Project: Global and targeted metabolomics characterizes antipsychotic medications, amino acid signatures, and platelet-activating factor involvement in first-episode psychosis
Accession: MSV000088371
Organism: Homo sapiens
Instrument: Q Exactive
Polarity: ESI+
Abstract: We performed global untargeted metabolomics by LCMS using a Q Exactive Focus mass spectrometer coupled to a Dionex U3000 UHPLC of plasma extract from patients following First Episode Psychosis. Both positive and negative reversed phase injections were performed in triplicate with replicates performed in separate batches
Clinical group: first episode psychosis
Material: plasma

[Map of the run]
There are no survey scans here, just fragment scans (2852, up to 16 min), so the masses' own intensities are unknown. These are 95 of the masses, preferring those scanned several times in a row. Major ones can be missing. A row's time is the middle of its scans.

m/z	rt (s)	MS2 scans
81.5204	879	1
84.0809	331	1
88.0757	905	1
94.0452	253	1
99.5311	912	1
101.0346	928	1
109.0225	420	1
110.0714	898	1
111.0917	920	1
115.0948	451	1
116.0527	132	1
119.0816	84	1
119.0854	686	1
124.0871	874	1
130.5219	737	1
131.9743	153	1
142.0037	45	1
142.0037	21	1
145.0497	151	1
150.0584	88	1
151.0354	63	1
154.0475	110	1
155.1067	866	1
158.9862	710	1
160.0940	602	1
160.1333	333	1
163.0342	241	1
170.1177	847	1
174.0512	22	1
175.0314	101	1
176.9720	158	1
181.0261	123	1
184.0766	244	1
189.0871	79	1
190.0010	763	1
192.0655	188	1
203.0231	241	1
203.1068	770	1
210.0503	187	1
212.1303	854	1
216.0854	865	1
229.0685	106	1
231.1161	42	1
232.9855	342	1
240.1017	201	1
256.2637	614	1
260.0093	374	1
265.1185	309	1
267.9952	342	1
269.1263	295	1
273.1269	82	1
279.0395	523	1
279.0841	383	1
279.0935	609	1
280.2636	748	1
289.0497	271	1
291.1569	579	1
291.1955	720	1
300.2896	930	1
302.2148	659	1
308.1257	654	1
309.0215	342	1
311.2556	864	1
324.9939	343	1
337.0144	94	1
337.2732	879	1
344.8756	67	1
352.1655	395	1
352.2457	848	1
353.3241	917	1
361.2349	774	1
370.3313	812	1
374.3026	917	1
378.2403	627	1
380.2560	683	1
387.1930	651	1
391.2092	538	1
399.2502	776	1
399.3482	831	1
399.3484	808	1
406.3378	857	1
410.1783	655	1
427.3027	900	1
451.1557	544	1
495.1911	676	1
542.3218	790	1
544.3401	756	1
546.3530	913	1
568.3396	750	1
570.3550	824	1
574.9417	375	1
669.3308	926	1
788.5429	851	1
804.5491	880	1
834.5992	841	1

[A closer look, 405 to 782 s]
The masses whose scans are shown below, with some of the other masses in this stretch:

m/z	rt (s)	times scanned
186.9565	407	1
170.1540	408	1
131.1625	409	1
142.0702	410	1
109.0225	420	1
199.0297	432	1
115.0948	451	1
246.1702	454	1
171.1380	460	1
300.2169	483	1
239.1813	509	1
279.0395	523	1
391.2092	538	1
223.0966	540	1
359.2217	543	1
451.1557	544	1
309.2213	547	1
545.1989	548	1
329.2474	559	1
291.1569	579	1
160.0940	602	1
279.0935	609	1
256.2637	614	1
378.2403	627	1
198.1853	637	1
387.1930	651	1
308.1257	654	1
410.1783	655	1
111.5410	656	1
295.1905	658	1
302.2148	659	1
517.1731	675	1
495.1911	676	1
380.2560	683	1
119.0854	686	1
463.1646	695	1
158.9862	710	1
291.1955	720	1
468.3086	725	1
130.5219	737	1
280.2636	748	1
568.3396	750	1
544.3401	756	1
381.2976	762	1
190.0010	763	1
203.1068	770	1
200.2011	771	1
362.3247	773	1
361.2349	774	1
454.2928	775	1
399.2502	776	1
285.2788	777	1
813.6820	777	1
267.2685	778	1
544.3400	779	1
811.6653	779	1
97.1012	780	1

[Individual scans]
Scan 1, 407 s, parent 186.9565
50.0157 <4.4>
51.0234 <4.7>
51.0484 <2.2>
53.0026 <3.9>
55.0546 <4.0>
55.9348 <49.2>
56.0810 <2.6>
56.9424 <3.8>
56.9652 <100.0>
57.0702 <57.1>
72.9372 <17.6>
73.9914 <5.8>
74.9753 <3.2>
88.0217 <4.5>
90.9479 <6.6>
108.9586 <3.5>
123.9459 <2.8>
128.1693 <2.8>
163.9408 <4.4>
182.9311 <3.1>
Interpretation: Likely inorganic or metal-containing ion.

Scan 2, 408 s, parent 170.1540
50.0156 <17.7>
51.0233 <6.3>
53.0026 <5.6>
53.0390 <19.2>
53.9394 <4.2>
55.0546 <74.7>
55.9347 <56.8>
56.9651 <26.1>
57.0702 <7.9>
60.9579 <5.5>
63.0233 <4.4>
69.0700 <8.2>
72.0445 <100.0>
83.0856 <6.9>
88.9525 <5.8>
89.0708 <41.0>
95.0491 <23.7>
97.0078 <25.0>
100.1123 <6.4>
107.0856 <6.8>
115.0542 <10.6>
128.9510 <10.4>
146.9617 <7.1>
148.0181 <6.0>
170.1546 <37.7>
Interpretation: Ion C10H20NO+, likely [M+H]+ of C10H19NO; structure open.

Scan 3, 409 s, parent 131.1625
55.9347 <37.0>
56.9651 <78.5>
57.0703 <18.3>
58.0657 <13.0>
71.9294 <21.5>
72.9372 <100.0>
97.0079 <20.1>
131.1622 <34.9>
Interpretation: Best ion formula, uncertain: C8H20N+. What was isolated is the M+1 isotope of that ion.

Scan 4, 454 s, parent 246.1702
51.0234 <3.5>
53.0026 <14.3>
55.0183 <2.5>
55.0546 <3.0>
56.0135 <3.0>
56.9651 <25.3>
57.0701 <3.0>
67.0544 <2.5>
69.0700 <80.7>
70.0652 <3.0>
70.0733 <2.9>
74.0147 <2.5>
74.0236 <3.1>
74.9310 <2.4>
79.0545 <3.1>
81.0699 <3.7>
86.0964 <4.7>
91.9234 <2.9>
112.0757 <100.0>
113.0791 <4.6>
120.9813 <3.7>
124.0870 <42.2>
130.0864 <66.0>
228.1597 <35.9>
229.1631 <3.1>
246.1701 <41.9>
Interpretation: Peaks explained: 130.0864 C6H12NO2+, 112.0757 C6H10NO+, 69.0700 C5H9+. Ion formula C12H24NO4+; adduct and structure open. Class: Piperidines.

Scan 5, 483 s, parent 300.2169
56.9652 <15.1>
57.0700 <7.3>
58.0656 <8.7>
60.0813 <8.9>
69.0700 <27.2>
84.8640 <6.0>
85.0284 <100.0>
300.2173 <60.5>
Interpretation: Ion formula C16H30NO4+; adduct and structure open. Class: Fatty Acyls.

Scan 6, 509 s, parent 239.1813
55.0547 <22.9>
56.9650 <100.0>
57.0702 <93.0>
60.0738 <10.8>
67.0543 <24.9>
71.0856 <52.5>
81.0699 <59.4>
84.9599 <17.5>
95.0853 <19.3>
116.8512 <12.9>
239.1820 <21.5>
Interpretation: By mass alone: 81.0699 C6H9+, 71.0856 C5H11+, 67.0543 C5H7+, 57.0702 C4H9+, 55.0547 C4H7+.

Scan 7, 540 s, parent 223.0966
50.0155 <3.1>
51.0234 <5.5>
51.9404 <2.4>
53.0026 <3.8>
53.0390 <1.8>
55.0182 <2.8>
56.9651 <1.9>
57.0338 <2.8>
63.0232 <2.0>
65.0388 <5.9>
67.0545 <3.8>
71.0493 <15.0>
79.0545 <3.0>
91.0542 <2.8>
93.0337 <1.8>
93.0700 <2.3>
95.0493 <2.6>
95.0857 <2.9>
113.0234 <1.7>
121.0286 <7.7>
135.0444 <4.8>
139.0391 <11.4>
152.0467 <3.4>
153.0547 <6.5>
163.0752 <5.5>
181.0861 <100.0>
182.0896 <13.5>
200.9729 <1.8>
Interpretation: Fragments: 181.0861 C10H13O3+, 71.0493 C4H7O+. Ion formula C12H15O4+; adduct and structure open. Class: Fatty Acyls.

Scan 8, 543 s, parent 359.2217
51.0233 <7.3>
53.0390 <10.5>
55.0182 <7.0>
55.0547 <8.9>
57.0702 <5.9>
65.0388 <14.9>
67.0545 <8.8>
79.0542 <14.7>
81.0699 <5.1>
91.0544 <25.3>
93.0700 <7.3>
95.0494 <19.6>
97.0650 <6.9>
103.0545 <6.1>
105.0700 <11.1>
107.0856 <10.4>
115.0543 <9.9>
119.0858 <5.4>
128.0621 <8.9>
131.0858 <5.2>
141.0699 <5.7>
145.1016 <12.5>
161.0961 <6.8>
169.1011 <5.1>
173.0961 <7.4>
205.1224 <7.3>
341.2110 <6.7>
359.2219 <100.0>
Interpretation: Assigned ions: 95.0494 C6H7O+, 91.0544 C7H7+. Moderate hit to Canrenoic acid, CC12CCC(=O)C=C1C=CC1C2CCC2(C)C1CCC2(O)CCC(=O)O; C22H30O4 as [M+H]+. The formula is firmer than the structure. Class: Lipids and lipid-like molecules / Steroids and steroid derivatives.

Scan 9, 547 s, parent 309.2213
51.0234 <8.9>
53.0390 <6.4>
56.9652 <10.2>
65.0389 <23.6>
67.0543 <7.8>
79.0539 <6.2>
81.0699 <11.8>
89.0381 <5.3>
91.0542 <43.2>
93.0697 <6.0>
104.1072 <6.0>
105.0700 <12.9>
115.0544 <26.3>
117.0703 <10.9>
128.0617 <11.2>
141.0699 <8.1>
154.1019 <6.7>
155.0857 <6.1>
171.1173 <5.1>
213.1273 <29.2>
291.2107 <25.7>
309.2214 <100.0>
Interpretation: Ion formula C22H29O+; adduct and structure open.

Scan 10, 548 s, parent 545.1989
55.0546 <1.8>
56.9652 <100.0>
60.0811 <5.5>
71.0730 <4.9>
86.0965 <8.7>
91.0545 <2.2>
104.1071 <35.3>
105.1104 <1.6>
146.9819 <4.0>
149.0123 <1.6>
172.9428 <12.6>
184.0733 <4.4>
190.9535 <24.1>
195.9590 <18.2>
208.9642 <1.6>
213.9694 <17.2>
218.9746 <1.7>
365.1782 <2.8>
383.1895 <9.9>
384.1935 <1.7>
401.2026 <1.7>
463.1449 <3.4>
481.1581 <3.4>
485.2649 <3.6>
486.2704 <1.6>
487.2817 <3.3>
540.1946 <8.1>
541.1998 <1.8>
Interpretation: By mass alone: 104.1071 C5H14NO+, 86.0965 C5H12N+, 60.0811 C3H10N+. Possible markers: 104.1071 (choline).

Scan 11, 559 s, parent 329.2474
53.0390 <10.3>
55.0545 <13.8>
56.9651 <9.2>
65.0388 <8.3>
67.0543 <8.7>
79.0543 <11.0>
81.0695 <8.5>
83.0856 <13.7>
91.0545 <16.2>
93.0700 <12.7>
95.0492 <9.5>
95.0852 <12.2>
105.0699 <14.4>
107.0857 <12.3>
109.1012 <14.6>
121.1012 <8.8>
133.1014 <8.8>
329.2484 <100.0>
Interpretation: Ion formula C22H33O2+; adduct and structure open.

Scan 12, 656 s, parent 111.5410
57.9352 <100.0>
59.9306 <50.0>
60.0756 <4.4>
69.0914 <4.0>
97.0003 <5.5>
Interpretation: Likely inorganic or metal-containing ion.

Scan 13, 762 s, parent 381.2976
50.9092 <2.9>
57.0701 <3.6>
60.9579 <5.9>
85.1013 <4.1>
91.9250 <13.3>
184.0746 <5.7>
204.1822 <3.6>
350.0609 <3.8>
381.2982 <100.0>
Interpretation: By mass alone: 85.1013 C6H13+, 57.0701 C4H9+.

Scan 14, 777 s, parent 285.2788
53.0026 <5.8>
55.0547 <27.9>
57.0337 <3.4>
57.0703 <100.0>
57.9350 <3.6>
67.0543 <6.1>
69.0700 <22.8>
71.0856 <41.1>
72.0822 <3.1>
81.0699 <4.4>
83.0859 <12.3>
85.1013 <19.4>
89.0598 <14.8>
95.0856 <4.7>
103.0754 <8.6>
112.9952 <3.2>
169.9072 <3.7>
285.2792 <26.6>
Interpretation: Tentatively stearic acid, CCCCCCCCCCCCCCCCCC(=O)O or a related isomer (C18H36O2, [M+H]+).

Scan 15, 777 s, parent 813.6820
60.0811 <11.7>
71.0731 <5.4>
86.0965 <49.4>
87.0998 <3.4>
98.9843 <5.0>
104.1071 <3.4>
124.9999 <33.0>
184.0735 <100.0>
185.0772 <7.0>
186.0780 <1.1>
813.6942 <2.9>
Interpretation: [M+H]+ of SM 42:2;O2, C47H93N2O6P (rule-based lipid annotation).

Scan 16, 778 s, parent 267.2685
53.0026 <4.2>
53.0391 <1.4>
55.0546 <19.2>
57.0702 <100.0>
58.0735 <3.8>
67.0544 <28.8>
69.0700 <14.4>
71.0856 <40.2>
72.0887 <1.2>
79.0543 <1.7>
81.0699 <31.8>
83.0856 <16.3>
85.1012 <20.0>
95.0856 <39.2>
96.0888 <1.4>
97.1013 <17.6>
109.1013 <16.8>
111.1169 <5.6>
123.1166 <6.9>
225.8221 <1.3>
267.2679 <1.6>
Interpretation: Elutes with scan 14, and together they fit one molecule, C18H36O2, as [M+H]+ there and [M+H-H2O]+ here. So this ion is probably C18H35O+.

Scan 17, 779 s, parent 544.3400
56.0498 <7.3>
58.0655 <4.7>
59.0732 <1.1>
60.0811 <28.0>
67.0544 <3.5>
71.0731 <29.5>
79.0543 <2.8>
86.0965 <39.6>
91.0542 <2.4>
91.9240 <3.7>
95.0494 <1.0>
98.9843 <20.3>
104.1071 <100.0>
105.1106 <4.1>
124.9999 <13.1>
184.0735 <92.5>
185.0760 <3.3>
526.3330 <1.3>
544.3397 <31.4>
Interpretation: Fragment formulas: 184.0735 C5H15NO4P+, 104.1071 C5H14NO+, 86.0965 C5H12N+, 60.0811 C3H10N+. lysophosphatidylcholine; LPC 20:4; C28H50NO7P; [M+H]+.

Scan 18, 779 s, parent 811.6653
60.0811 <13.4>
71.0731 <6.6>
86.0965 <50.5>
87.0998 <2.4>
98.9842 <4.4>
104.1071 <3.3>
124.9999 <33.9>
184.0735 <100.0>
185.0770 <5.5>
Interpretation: Lipid: SM 42:3;O2 (C47H91N2O6P, [M+H]+). Only the total of carbons and double bonds is known.

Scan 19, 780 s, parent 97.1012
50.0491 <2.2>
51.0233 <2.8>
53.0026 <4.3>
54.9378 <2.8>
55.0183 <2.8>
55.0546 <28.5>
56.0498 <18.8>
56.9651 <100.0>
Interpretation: Ion formula C7H13+; adduct and structure open. May be an in-source fragment. Much of the strong signal is not assigned to this ion.

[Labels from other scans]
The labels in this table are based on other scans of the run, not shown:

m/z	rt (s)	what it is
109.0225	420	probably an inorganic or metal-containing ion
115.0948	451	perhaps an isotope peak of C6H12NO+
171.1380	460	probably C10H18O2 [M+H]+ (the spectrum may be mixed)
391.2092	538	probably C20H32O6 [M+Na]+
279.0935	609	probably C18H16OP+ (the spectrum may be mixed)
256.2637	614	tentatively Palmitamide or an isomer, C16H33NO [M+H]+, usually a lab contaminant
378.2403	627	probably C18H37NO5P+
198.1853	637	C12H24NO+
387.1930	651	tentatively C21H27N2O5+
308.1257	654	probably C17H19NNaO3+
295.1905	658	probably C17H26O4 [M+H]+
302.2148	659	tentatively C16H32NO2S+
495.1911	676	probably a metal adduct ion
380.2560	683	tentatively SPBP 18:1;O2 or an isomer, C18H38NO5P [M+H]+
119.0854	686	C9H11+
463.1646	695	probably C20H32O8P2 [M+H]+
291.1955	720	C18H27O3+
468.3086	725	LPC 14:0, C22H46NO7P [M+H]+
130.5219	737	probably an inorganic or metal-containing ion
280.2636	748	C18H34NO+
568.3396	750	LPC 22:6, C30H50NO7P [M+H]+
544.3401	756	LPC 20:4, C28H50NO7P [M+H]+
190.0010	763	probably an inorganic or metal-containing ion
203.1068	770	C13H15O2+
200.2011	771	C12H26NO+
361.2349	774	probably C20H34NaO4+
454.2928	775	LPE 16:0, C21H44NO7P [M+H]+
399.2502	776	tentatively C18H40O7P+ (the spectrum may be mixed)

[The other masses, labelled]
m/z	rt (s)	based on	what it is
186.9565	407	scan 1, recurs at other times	probably an inorganic or metal-containing ion (perhaps background, or a peak's tail)
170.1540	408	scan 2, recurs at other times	probably C10H19NO [M+H]+ (perhaps background, or a peak's tail)
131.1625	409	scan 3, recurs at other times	perhaps an isotope peak of C8H20N+ (perhaps background, or a peak's tail)
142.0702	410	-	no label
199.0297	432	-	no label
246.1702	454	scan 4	C12H24NO4+
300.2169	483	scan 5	C16H30NO4+
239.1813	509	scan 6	no label
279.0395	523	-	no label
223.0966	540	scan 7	C12H15O4+
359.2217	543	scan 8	tentatively Canrenoic acid or an isomer, C22H30O4 [M+H]+
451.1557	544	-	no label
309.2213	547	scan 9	C22H29O+
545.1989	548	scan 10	no label
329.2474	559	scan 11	C22H33O2+
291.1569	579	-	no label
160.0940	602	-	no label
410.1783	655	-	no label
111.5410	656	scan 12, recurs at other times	probably an inorganic or metal-containing ion (perhaps background, or a peak's tail)
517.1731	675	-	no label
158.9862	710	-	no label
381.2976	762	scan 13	no label
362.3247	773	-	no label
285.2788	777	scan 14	tentatively stearic acid or an isomer, C18H36O2 [M+H]+
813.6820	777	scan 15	SM 42:2;O2, C47H93N2O6P [M+H]+
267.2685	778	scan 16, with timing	probably [M+H-H2O]+ of the molecule that gives 285.2788 (tentatively stearic acid or an isomer)
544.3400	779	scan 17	LPC 20:4, C28H50NO7P [M+H]+
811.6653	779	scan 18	SM 42:3;O2, C47H91N2O6P [M+H]+
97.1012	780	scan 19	probably C7H13+ (the spectrum may be mixed)

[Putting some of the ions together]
- At 777 s, 2 masses probably come from one molecule, tentatively stearic acid or an isomer (C18H36O2): 285.2788 [M+H]+ and 267.2685 [M+H-H2O]+.